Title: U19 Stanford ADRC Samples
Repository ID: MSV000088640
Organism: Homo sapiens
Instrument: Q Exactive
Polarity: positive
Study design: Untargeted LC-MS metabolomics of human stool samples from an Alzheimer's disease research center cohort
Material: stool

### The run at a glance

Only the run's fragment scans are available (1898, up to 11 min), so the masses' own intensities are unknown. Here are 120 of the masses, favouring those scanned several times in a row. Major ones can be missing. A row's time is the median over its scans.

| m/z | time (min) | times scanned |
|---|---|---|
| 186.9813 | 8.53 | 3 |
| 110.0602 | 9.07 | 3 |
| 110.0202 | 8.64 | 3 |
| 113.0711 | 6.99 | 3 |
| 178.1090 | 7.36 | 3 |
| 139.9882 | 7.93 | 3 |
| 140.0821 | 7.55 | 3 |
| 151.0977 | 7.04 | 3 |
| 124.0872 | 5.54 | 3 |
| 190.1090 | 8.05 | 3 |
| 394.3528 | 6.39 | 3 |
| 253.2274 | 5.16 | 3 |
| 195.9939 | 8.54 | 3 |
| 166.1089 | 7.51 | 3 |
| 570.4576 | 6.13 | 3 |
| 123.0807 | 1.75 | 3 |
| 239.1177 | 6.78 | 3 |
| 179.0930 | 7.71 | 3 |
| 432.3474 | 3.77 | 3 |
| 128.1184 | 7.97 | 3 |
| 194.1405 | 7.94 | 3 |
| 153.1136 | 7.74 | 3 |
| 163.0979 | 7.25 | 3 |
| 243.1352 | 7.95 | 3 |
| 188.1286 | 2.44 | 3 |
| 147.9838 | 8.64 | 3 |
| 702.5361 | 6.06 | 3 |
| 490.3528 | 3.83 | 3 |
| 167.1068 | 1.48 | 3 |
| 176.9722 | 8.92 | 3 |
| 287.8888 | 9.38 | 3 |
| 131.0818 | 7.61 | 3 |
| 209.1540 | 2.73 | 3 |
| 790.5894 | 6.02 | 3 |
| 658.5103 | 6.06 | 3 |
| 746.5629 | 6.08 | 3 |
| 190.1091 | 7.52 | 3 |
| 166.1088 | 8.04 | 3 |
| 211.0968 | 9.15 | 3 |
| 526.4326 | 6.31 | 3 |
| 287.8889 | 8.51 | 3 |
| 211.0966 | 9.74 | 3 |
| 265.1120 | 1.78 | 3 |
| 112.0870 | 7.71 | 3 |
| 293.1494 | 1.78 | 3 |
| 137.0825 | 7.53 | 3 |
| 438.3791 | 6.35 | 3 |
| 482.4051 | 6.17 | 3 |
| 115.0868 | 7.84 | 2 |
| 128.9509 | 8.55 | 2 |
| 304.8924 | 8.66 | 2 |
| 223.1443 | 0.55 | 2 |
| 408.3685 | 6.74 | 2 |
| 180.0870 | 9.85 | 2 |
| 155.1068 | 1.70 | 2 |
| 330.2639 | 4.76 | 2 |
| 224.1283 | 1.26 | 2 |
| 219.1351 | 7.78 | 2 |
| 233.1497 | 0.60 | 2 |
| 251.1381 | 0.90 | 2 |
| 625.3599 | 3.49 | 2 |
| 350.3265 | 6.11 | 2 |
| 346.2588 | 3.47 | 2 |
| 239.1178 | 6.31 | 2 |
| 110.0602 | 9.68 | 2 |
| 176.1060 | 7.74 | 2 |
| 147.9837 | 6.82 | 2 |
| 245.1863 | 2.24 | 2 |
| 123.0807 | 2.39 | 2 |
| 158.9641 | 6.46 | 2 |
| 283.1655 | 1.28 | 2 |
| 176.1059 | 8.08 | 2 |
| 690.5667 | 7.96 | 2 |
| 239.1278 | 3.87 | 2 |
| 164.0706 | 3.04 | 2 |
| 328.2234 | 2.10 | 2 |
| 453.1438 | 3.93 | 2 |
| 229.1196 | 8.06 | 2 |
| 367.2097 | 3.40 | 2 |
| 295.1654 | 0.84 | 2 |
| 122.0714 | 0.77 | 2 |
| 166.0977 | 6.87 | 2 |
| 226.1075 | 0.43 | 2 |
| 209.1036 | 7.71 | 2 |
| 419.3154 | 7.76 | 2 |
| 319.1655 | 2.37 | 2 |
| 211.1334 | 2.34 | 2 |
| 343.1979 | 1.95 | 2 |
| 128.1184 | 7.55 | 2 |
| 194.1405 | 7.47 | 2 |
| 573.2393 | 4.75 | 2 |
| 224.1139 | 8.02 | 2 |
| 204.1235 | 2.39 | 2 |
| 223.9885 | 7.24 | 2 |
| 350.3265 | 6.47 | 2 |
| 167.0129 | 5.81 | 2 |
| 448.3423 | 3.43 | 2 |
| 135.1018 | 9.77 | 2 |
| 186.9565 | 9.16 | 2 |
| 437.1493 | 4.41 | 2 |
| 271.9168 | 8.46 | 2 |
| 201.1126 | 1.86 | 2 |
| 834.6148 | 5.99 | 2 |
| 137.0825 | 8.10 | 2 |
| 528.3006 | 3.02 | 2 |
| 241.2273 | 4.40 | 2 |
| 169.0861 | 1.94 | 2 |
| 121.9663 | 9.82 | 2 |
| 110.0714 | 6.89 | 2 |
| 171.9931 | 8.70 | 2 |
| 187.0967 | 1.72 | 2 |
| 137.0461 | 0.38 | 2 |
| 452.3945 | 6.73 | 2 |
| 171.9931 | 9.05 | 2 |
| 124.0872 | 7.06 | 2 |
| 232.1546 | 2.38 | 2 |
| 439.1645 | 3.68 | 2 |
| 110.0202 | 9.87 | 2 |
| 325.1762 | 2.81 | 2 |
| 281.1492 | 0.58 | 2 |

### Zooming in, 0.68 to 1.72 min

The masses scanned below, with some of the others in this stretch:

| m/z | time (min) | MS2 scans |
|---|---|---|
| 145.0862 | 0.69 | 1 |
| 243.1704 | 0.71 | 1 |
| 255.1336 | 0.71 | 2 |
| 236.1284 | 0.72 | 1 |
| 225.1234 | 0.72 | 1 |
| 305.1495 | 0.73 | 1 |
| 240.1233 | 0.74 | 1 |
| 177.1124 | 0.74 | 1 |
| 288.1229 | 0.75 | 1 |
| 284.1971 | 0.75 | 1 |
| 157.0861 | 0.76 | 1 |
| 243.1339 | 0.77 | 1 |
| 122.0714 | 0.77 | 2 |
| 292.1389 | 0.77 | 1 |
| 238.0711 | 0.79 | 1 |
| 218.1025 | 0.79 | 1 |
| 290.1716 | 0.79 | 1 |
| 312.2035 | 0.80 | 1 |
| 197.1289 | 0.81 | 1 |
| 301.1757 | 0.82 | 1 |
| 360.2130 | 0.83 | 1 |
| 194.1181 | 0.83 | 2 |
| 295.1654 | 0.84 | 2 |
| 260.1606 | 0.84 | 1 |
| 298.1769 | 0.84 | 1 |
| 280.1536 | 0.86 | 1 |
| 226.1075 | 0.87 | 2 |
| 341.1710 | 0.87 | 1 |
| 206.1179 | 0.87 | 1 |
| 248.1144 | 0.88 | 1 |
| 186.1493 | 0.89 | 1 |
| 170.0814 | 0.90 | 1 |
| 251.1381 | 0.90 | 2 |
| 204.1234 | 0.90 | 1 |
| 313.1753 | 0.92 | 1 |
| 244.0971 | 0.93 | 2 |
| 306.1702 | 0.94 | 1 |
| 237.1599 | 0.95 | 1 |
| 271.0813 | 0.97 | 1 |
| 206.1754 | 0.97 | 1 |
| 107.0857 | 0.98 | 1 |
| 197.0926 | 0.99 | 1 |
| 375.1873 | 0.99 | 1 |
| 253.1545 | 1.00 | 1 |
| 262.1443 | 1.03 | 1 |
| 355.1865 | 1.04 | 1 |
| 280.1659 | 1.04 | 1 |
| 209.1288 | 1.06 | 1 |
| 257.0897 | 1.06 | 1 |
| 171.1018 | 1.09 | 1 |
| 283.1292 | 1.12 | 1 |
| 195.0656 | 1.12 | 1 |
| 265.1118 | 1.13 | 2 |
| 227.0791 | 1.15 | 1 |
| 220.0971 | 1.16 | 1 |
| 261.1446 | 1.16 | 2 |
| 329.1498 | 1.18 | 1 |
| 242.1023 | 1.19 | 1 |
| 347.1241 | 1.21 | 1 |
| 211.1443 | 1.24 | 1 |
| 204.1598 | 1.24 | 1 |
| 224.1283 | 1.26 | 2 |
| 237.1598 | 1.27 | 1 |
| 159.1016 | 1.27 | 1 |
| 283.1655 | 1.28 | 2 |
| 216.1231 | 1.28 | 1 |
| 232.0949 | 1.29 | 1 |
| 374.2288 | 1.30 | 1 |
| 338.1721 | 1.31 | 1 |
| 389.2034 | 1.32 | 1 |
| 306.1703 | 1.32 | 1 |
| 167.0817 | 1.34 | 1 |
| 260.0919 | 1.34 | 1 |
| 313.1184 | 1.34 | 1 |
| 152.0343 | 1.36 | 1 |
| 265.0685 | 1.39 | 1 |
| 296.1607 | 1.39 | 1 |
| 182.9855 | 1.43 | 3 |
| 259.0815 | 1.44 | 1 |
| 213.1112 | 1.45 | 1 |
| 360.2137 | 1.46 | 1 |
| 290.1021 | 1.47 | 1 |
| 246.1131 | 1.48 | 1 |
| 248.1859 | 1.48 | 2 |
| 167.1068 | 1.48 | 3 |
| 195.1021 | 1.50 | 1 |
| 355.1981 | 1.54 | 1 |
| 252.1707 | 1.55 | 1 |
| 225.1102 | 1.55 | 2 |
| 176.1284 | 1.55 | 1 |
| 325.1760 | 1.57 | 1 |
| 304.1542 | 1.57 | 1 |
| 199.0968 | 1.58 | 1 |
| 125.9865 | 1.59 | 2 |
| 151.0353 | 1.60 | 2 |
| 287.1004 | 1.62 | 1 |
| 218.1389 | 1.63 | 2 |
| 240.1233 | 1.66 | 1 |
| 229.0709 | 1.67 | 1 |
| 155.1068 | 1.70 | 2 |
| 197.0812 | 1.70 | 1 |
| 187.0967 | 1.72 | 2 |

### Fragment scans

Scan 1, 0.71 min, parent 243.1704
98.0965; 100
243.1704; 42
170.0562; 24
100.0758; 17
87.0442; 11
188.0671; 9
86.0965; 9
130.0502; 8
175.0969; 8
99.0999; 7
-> C12H23N2O3+; most likely C12H22N2O3 as [M+H]+. No structure assigned. Confidence 0.93.
Annotated peaks:
86.0965 C5H12N+
87.0442 C4H7O2+
98.0965 C6H12N+
100.0758 C5H10NO+
130.0502 C5H8NO3+
243.1704 C12H23N2O3+ (precursor)

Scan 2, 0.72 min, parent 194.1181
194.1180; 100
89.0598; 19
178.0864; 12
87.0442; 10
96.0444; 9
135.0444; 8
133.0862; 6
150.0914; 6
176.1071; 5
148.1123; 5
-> The ion is C11H16NO2+. Confidence 0.98.
Annotated peaks:
87.0442 C4H7O2+
96.0444 C5H6NO+
135.0444 C8H7O2+
148.1123 C10H14N+
150.0914 C9H12NO+
176.1071 C11H14NO+
178.0864 C10H12NO2+
194.1180 C11H16NO2+ (precursor)

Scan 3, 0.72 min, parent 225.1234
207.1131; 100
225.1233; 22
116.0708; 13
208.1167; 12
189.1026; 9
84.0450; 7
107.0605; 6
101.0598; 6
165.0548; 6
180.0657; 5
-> C11H17N2O3+; most likely C11H16N2O3 as [M+H]+. No structure assigned. Confidence 0.84.
Annotated peaks:
84.0450 C4H6NO+
101.0598 C5H9O2+
107.0605 C6H7N2+
116.0708 C5H10NO2+
165.0548 C9H9O3+
180.0657 C9H10NO3+
189.1026 C11H13N2O+
207.1131 C11H15N2O2+
225.1233 C11H17N2O3+ (precursor)

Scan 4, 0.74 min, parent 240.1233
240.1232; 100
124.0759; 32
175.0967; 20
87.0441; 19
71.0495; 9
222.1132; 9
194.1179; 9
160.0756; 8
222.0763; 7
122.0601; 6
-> C12H18NO4+; most likely C12H17NO4 as [M+H]+. No structure assigned. Confidence 0.80.
Annotated peaks:
71.0495 C4H7O+
87.0441 C4H7O2+
122.0601 C7H8NO+
124.0759 C7H10NO+
160.0756 C10H10NO+
175.0967 C8H15O4+
194.1179 C11H16NO2+
222.1132 C12H16NO3+
240.1232 C12H18NO4+ (precursor)

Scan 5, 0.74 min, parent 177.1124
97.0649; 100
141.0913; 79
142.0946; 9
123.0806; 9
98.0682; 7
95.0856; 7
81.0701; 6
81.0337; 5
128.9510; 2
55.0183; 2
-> C8H17O4+; most likely C8H16O4 as [M+H]+. No structure assigned. Confidence 0.97.
Annotated peaks:
81.0337 C5H5O+
81.0701 C6H9+
95.0856 C7H11+
97.0649 C6H9O+
123.0806 C8H11O+
141.0913 C8H13O2+
Ranked candidates for C8H16O4 [M+H]+:
CC(O)C1(O)CCC(O)OC1C (in silico), p=18%
2,3-Dihydropyrenophorolic acid, CC(O)CCC(O)CCC(=O)O, p=4%
other, p=78%

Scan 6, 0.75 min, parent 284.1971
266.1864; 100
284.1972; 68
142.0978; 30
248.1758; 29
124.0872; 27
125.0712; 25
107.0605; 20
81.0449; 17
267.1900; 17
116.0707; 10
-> C14H26N3O3+; most likely C14H25N3O3 as [M+H]+. No structure assigned. Confidence 0.90.
Annotated peaks:
81.0449 C4H5N2+
107.0605 C6H7N2+
116.0707 C5H10NO2+
124.0872 C6H10N3+
125.0712 C6H9N2O+
142.0978 C6H12N3O+
248.1758 C14H22N3O+
266.1864 C14H24N3O2+
284.1972 C14H26N3O3+ (precursor)
Ranked candidates for C14H25N3O3 [M+H]+:
CCCCCC(O)CC(=O)NC(CO)Cc1cnc[nH]1 (in silico), p=6%
O=C(CCCCCCCO)NC(CO)Cc1cnc[nH]1 (in silico), p=3%
CCC(O)CCCCC(=O)NC(CO)Cc1cnc[nH]1 (in silico), p=3%
other, p=88%

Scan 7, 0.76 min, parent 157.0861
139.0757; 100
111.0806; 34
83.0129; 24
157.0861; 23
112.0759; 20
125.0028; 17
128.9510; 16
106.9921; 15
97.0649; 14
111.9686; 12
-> C8H13O3+; most likely C8H12O3 as [M+H]+. No structure assigned. Confidence 0.93.
Annotated peaks:
83.0129 C4H3O2+
97.0649 C6H9O+
111.0806 C7H11O+
139.0757 C8H11O2+
157.0861 C8H13O3+ (precursor)

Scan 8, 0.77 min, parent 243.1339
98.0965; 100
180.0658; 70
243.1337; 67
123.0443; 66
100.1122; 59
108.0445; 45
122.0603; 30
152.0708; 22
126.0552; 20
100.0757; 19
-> C11H19N2O4+; most likely C11H18N2O4 as [M+H]+. No structure assigned. Confidence 0.93.
Annotated peaks:
98.0965 C6H12N+
100.0757 C5H10NO+
100.1122 C6H14N+
108.0445 C6H6NO+
122.0603 C7H8NO+
123.0443 C7H7O2+
126.0552 C6H8NO2+
152.0708 C8H10NO2+
180.0658 C9H10NO3+
243.1337 C11H19N2O4+ (precursor)

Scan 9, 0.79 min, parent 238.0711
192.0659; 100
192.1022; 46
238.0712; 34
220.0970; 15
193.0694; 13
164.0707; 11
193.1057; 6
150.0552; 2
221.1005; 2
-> C11H12NO5+; most likely C11H11NO5 as [M+H]+. No structure assigned. Confidence 0.96.
Annotated peaks:
164.0707 C9H10NO2+
192.0659 C10H10NO3+
238.0712 C11H12NO5+ (precursor)

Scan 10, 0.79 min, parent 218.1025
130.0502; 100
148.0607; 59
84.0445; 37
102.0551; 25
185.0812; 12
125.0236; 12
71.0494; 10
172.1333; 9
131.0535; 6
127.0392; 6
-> C9H16NO5+; most likely C9H15NO5 as [M+H]+. No structure assigned. Confidence 0.95. Class: Carboxylic acids and derivatives.
Annotated peaks:
71.0494 C4H7O+
84.0445 C4H6NO+
102.0551 C4H8NO2+
125.0236 C6H5O3+
127.0392 C6H7O3+
130.0502 C5H8NO3+
148.0607 C5H10NO4+
Ranked candidates for C9H15NO5 [M+H]+:
2-(butanoylamino)pentanedioic acid, CCCC(=O)NC(CCC(=O)O)C(=O)O, p=42%
other, p=58%

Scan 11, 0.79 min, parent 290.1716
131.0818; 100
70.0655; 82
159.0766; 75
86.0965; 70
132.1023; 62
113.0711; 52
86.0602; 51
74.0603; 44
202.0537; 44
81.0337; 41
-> C12H24N3O5+; most likely C12H23N3O5 as [M+H]+. No structure assigned. Confidence 0.94. Class: Carboxylic acids and derivatives.
Annotated peaks:
70.0655 C4H8N+
74.0603 C3H8NO+
81.0337 C5H5O+
86.0602 C4H8NO+
86.0965 C5H12N+
113.0711 C5H9N2O+
131.0818 C5H11N2O2+
132.1023 C6H14NO2+
159.0766 C6H11N2O3+
Ranked candidates for C12H23N3O5 [M+H]+:
Gly-Thr-Leu, CC(C)CC(NC(=O)C(NC(=O)CN)C(C)O)C(=O)O, p=14%
Gly-Thr-Ile, CCC(C)C(NC(=O)C(NC(=O)CN)C(C)O)C(=O)O, p=3%
other, p=83%

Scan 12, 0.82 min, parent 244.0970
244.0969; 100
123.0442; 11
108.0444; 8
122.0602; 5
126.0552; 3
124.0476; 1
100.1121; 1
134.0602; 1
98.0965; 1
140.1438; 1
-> C14H14NO3+; most likely C14H13NO3 as [M+H]+. No structure assigned. Confidence 0.82.
Annotated peaks:
108.0444 C6H6NO+
122.0602 C7H8NO+
123.0442 C7H7O2+
126.0552 C6H8NO2+
134.0602 C8H8NO+
244.0969 C14H14NO3+ (precursor)

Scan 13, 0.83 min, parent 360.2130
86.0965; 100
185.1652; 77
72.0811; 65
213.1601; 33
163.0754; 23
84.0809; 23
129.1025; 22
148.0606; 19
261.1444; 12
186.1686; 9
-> C16H30N3O6+; most likely C16H29N3O6 as [M+H]+. No structure assigned. Confidence 0.97.
Annotated peaks:
72.0811 C4H10N+
84.0809 C5H10N+
86.0965 C5H12N+
129.1025 C6H13N2O+
148.0606 C5H10NO4+
163.0754 C10H11O2+
185.1652 C10H21N2O+
213.1601 C11H21N2O2+
261.1444 C11H21N2O5+
Ranked candidates for C16H29N3O6 [M+H]+:
Val-Leu-Glu, CC(C)CC(NC(=O)C(N)C(C)C)C(=O)NC(CCC(=O)O)C(=O)O, p=12%
other, p=88%

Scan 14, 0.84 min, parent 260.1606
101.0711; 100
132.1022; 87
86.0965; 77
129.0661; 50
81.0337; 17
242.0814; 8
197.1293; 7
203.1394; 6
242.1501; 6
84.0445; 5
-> Comes out with scan 8, and together they fit one molecule, C11H18N2O4, as [M+H]+ there and [M+NH4]+ here. The ion is then C11H22N3O4+.
Annotated peaks:
81.0337 C5H5O+
84.0445 C4H6NO+
86.0965 C5H12N+
101.0711 C4H9N2O+
129.0661 C5H9N2O2+
132.1022 C6H14NO2+
197.1293 C10H17N2O2+
203.1394 C9H19N2O3+
242.1501 C11H20N3O3+

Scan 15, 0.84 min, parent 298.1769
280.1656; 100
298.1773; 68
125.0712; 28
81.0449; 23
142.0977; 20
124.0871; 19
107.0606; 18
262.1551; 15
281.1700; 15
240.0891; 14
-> C14H24N3O4+; most likely C14H23N3O4 as [M+H]+. No structure assigned. Confidence 0.89. Class: Fatty Acyls.
Annotated peaks:
81.0449 C4H5N2+
107.0606 C6H7N2+
124.0871 C6H10N3+
125.0712 C6H9N2O+
142.0977 C6H12N3O+
262.1551 C14H20N3O2+
280.1656 C14H22N3O3+
298.1773 C14H24N3O4+ (precursor)
Ranked candidates for C14H23N3O4 [M+H]+:
O=C(O)CCCCCCC(=O)NC(CO)Cc1cnc[nH]1 (in silico), p=20%
other, p=80%

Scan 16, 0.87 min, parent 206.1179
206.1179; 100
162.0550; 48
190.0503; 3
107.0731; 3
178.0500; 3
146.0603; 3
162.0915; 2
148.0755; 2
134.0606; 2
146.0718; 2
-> Ion formula probably C12H16NO2+. Confidence 0.51.
Annotated peaks:
146.0603 C9H8NO+
162.0550 C9H8NO2+
162.0915 C10H12NO+
206.1179 C12H16NO2+ (precursor)

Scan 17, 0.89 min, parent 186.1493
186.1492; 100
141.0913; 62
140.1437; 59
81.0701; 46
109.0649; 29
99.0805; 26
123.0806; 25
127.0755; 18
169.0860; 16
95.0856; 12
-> C10H20NO2+; most likely C10H19NO2 as [M+H]+. No structure assigned. Confidence 0.97.
Annotated peaks:
81.0701 C6H9+
95.0856 C7H11+
99.0805 C6H11O+
109.0649 C7H9O+
123.0806 C8H11O+
127.0755 C7H11O2+
140.1437 C9H18N+
141.0913 C8H13O2+
186.1492 C10H20NO2+ (precursor)

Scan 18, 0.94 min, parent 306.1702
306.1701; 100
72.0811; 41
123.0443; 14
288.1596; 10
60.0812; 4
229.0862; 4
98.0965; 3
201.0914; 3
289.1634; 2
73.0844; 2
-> Ion formula probably C17H24NO4+. Confidence 0.68.
Annotated peaks:
60.0812 C3H10N+
72.0811 C4H10N+
98.0965 C6H12N+
123.0443 C7H7O2+
201.0914 C13H13O2+
229.0862 C14H13O3+
288.1596 C17H22NO3+
306.1701 C17H24NO4+ (precursor)

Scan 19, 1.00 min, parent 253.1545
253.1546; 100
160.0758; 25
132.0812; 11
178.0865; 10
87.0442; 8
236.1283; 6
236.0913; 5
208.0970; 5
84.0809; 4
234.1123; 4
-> Ion formula probably C13H21N2O3+. Confidence 0.83.
Annotated peaks:
84.0809 C5H10N+
87.0442 C4H7O2+
132.0812 C9H10N+
160.0758 C10H10NO+
178.0865 C10H12NO2+
208.0970 C11H14NO3+
236.1283 C13H18NO3+
253.1546 C13H21N2O3+ (precursor)

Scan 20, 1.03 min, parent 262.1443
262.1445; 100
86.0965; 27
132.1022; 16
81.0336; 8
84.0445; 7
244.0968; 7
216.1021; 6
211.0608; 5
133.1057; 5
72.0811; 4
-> The ion is C15H20NO3+. Confidence 0.99.
Annotated peaks:
72.0811 C4H10N+
81.0336 C5H5O+
84.0445 C4H6NO+
86.0965 C5H12N+
132.1022 C6H14NO2+
216.1021 C13H14NO2+
262.1445 C15H20NO3+ (precursor)

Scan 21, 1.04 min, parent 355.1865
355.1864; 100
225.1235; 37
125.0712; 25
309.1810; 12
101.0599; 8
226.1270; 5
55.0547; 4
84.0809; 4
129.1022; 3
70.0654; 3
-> Ion formula probably C17H27N2O6+. Confidence 0.83.
Annotated peaks:
55.0547 C4H7+
70.0654 C4H8N+
84.0809 C5H10N+
101.0599 C5H9O2+
125.0712 C6H9N2O+
129.1022 C6H13N2O+
225.1235 C11H17N2O3+
309.1810 C16H25N2O4+
355.1864 C17H27N2O6+ (precursor)
Ranked candidates for C17H26N2O6 [M+H]+:
CC(C)(CO)C(O)C(=O)NCCC(=O)NCCc1ccc(O)c(O)c1, p=7%
CC(C)CC1C(=O)N2CCCC2C2(O)OC(C(=O)O)(C(C)C)C(=O)N12, p=3%
other, p=90%

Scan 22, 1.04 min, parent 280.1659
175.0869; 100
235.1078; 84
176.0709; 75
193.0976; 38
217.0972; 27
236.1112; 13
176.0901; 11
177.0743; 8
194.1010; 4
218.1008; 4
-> The ion is C14H22N3O3+. Confidence 0.97.
Annotated peaks:
175.0869 C10H11N2O+
176.0709 C10H10NO2+
193.0976 C10H13N2O2+
217.0972 C12H13N2O2+
235.1078 C12H15N2O3+

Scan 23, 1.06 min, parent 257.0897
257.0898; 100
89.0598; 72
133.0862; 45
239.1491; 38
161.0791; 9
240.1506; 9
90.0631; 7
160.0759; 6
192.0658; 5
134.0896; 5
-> The ion is C12H14N2NaO3+. Another ion of the same compound would help confirm this.

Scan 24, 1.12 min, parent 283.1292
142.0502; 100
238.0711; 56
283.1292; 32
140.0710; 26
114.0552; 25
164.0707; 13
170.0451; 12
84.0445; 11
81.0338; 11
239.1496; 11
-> The ion is C13H19N2O5+. Confidence 0.93.
Annotated peaks:
81.0338 C5H5O+
84.0445 C4H6NO+
114.0552 C5H8NO2+
140.0710 C7H10NO2+
142.0502 C6H8NO3+
164.0707 C9H10NO2+
170.0451 C7H8NO4+
238.0711 C11H12NO5+
283.1292 C13H19N2O5+ (precursor)

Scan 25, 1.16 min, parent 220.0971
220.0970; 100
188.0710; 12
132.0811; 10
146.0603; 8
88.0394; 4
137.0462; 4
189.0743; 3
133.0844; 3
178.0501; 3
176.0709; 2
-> The ion is C12H14NO3+. Confidence 0.93.
Annotated peaks:
88.0394 C3H6NO2+
132.0811 C9H10N+
146.0603 C9H8NO+
176.0709 C10H10NO2+
178.0501 C9H8NO3+
188.0710 C11H10NO2+
220.0970 C12H14NO3+ (precursor)

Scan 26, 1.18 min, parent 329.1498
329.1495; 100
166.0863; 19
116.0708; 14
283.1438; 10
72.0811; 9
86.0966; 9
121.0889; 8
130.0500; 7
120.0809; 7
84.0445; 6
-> [M+H]+ of C18H20N2O4; a weak lead is Tyr-Phe, NC(Cc1ccc(O)cc1)C(=O)NC(Cc1ccccc1)C(=O)O or something close to it. Confidence 0.51. Class: Carboxylic acids and derivatives.
Annotated peaks:
72.0811 C4H10N+
84.0445 C4H6NO+
86.0966 C5H12N+
116.0708 C5H10NO2+
120.0809 C8H10N+
121.0889 C8H11N+•
130.0500 C5H8NO3+
166.0863 C9H12NO2+
283.1438 C17H19N2O2+
329.1495 C18H21N2O4+ (precursor)

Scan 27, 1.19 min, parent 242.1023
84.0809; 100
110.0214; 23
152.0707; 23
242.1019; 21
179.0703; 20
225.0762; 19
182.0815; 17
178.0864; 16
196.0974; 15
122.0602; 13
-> The ion is C11H16NO5+. Confidence 0.99.
Annotated peaks:
84.0809 C5H10N+
122.0602 C7H8NO+
152.0707 C8H10NO2+
178.0864 C10H12NO2+
179.0703 C10H11O3+
182.0815 C9H12NO3+
196.0974 C10H14NO3+
225.0762 C11H13O5+
242.1019 C11H16NO5+ (precursor)

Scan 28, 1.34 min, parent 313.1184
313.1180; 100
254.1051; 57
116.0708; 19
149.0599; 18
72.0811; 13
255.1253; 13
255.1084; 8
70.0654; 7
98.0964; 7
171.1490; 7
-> Best formula C17H16N2O4 as [M+H]+; not identified further.
Annotated peaks:
70.0654 C4H8N+
72.0811 C4H10N+
116.0708 C5H10NO2+
149.0599 C9H9O2+
254.1051 C15H14N2O2+•
255.1253 C16H17NO2+•
313.1180 C17H17N2O4+ (precursor)

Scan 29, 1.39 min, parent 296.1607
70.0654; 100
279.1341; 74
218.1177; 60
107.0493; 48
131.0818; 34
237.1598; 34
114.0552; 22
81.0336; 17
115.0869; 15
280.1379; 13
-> The ion is C14H22N3O4+. Confidence 0.98.
Annotated peaks:
70.0654 C4H8N+
81.0336 C5H5O+
107.0493 C7H7O+
114.0552 C5H8NO2+
115.0869 C5H11N2O+
131.0818 C5H11N2O2+
218.1177 C13H16NO2+
237.1598 C13H21N2O2+
279.1341 C14H19N2O4+

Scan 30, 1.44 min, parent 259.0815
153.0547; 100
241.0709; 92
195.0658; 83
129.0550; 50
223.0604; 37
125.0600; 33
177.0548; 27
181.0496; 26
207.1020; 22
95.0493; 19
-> The ion is C11H15O7+. Confidence 0.99.
Annotated peaks:
95.0493 C6H7O+
125.0600 C7H9O2+
129.0550 C6H9O3+
153.0547 C8H9O3+
177.0548 C10H9O3+
181.0496 C9H9O4+
195.0658 C10H11O4+
223.0604 C11H11O5+
241.0709 C11H13O6+

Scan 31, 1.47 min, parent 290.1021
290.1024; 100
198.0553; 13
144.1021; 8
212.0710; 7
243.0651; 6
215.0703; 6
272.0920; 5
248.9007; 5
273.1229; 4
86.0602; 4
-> Ion formula probably C15H16NO5+. Confidence 0.74.
Annotated peaks:
86.0602 C4H8NO+
198.0553 C12H8NO2+
212.0710 C13H10NO2+
215.0703 C13H11O3+
243.0651 C14H11O4+
272.0920 C15H14NO4+
290.1024 C15H16NO5+ (precursor)

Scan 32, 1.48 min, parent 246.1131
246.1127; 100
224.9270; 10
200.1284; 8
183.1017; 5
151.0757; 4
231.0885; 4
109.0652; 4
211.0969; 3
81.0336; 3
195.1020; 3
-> Ion formula probably C14H16NO3+. A better scan would help confirm this. Confidence 0.83.
Annotated peaks:
81.0336 C5H5O+
109.0652 C7H9O+
151.0757 C9H11O2+
231.0885 C13H13NO3+•
246.1127 C14H16NO3+ (precursor)

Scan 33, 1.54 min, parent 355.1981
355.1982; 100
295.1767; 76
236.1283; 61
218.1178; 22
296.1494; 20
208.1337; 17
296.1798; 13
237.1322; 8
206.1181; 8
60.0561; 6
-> C16H27N4O5+ fits the precursor's mass; [M+H]+ of C16H26N4O5. Structure not assigned.
Annotated peaks:
206.1181 C12H16NO2+
208.1337 C12H18NO2+
218.1178 C13H16NO2+
236.1283 C13H18NO3+
295.1767 C14H23N4O3+
296.1494 C15H22NO5+
355.1982 C16H27N4O5+ (precursor)

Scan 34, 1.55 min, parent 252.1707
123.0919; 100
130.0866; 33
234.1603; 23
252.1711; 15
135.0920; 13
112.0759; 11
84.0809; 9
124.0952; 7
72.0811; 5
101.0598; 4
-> The ion is C13H22N3O2+. Confidence 0.90.
Annotated peaks:
72.0811 C4H10N+
84.0809 C5H10N+
112.0759 C6H10NO+
123.0919 C7H11N2+
130.0866 C6H12NO2+
135.0920 C8H11N2+
234.1603 C13H20N3O+
252.1711 C13H22N3O2+ (precursor)

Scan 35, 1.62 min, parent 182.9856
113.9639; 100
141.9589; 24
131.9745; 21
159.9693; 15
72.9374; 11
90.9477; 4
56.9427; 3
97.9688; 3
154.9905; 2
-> Reads as inorganic or metal-containing ion. Confidence 0.80.

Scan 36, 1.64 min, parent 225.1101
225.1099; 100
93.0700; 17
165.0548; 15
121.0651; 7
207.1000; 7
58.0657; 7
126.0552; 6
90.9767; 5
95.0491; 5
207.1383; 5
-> C10H18NaO4+; most likely C10H18O4 as [M+Na]+. No structure assigned. Confidence 0.90.
Annotated peaks:
93.0700 C7H9+
95.0491 C6H7O+
121.0651 C8H9O+
207.1000 C10H16NaO3+
225.1099 C10H18NaO4+ (precursor)

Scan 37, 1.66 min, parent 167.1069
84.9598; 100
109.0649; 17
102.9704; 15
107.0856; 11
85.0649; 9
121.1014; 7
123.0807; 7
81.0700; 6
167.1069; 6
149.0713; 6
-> The ion is C10H15O2+. Possibly formed in the source. Some main peaks are unassigned, so the spectrum may be mixed.

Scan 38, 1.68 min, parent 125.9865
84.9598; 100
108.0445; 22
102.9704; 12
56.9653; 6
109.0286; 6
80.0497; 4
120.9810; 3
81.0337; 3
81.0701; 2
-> Reads as calcium adduct ion (CaC3H4NO2+). Confidence 0.65.

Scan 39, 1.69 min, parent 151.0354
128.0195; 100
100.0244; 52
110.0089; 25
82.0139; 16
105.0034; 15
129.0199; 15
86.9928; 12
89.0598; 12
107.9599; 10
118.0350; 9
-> Reads as magnesium adduct ion (MgC5H7N2O2+). Confidence 0.79.

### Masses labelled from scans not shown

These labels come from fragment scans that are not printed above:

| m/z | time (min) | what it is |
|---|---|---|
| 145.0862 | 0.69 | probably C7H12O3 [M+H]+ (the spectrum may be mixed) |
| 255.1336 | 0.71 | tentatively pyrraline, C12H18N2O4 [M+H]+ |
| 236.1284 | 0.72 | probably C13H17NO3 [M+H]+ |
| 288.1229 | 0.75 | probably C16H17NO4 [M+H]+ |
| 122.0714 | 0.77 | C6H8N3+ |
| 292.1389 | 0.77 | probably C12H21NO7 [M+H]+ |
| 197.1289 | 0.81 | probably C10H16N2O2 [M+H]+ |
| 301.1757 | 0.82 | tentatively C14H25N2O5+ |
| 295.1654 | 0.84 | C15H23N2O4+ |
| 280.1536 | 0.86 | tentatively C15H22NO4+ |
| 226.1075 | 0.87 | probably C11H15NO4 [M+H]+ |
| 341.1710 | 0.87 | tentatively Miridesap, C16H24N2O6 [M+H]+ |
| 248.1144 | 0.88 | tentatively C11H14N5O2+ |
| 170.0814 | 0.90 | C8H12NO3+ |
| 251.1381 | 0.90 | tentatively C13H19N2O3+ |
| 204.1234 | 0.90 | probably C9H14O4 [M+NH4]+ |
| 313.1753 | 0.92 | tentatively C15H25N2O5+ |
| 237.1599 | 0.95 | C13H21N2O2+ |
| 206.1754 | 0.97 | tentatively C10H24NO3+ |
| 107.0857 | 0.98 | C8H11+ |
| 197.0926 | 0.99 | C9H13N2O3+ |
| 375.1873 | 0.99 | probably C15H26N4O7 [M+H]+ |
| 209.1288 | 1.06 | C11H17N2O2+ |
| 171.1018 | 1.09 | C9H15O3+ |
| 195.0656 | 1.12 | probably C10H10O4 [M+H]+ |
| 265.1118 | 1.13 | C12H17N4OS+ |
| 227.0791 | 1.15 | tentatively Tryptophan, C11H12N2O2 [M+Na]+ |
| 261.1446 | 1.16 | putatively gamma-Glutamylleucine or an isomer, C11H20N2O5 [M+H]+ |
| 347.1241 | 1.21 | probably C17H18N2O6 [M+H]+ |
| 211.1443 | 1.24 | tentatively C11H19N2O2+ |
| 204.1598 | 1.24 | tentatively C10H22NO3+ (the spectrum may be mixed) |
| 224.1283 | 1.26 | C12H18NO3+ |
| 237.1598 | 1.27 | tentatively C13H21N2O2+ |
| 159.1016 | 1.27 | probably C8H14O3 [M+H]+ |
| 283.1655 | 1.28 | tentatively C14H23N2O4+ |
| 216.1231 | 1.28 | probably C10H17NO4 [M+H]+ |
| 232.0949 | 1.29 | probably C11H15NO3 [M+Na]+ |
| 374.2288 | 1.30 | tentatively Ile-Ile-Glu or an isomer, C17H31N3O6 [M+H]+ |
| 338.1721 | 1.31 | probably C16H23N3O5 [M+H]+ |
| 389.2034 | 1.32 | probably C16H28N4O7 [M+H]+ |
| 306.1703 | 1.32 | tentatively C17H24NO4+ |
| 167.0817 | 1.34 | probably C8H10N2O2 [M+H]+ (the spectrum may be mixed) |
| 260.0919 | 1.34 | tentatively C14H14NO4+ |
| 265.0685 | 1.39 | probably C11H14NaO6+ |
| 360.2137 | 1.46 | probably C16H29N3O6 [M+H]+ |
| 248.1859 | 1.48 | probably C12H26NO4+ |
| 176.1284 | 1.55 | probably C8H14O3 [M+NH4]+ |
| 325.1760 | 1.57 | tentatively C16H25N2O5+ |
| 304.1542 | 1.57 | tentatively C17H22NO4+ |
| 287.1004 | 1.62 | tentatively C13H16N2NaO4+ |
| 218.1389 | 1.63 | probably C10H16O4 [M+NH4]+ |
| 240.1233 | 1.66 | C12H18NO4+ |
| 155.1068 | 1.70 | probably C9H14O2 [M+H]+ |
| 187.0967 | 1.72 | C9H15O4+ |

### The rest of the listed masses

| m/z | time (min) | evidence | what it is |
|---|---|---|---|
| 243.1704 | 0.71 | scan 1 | probably C12H22N2O3 [M+H]+ |
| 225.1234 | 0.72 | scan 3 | probably C11H16N2O3 [M+H]+ |
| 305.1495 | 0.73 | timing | probably [M+NH4]+ of the molecule that gives 288.1229 (C16H17NO4) |
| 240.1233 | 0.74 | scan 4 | probably C12H17NO4 [M+H]+ |
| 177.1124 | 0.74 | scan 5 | probably C8H16O4 [M+H]+ |
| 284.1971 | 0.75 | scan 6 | probably C14H25N3O3 [M+H]+ |
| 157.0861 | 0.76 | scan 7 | probably C8H12O3 [M+H]+ |
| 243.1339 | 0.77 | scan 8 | probably C11H18N2O4 [M+H]+ |
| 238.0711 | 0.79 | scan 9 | probably C11H11NO5 [M+H]+ |
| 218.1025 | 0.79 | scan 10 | probably C9H15NO5 [M+H]+ |
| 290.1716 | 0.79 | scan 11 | probably C12H23N3O5 [M+H]+ |
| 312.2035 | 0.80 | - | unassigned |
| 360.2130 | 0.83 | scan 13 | probably C16H29N3O6 [M+H]+ |
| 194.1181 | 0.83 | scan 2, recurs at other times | C11H16NO2+ (perhaps background, or a peak's tail) |
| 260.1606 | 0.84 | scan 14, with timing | probably [M+NH4]+ of the molecule that gives 243.1339 (C11H18N2O4) |
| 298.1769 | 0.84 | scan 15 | probably C14H23N3O4 [M+H]+ |
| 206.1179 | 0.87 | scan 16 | tentatively C12H16NO2+ |
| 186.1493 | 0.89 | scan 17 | probably C10H19NO2 [M+H]+ |
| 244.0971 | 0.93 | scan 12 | probably C14H13NO3 [M+H]+ |
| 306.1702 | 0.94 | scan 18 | tentatively C17H24NO4+ |
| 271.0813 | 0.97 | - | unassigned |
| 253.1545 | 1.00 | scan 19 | tentatively C13H21N2O3+ |
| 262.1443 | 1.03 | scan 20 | C15H20NO3+ |
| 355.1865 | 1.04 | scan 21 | tentatively C17H27N2O6+ |
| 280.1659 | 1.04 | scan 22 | C14H22N3O3+ |
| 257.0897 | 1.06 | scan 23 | probably C12H14N2NaO3+ |
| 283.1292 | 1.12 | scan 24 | C13H19N2O5+ |
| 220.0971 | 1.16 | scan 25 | C12H14NO3+ |
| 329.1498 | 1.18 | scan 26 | tentatively Tyr-Phe or an isomer, C18H20N2O4 [M+H]+ |
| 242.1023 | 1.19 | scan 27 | C11H16NO5+ |
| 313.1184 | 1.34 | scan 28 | probably C17H16N2O4 [M+H]+ |
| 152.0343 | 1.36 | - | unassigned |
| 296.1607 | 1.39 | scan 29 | C14H22N3O4+ |
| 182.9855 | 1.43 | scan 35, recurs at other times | probably an inorganic or metal-containing ion (perhaps background, or a peak's tail) |
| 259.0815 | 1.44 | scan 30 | C11H15O7+ |
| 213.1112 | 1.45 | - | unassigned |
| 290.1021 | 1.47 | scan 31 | tentatively C15H16NO5+ |
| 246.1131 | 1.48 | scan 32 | tentatively C14H16NO3+ |
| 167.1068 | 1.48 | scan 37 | probably C10H15O2+ (the spectrum may be mixed) |
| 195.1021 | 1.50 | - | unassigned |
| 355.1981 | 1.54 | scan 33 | probably C16H26N4O5 [M+H]+ |
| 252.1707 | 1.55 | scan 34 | C13H22N3O2+ |
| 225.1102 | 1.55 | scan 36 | probably C10H18O4 [M+Na]+ |
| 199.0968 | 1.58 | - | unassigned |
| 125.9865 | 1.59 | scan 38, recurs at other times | probably a calcium adduct ion (perhaps background, or a peak's tail) |
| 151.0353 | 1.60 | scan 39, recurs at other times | probably a magnesium adduct ion (perhaps background, or a peak's tail) |
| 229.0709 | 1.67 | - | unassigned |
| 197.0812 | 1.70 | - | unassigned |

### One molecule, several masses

- At 0.75 min, 2 masses probably come from one molecule, C16H17NO4: 288.1229 [M+H]+ and 305.1495 [M+NH4]+.
- At 0.77 min, 2 masses probably come from one molecule, C11H18N2O4: 243.1339 [M+H]+ and 260.1606 [M+NH4]+.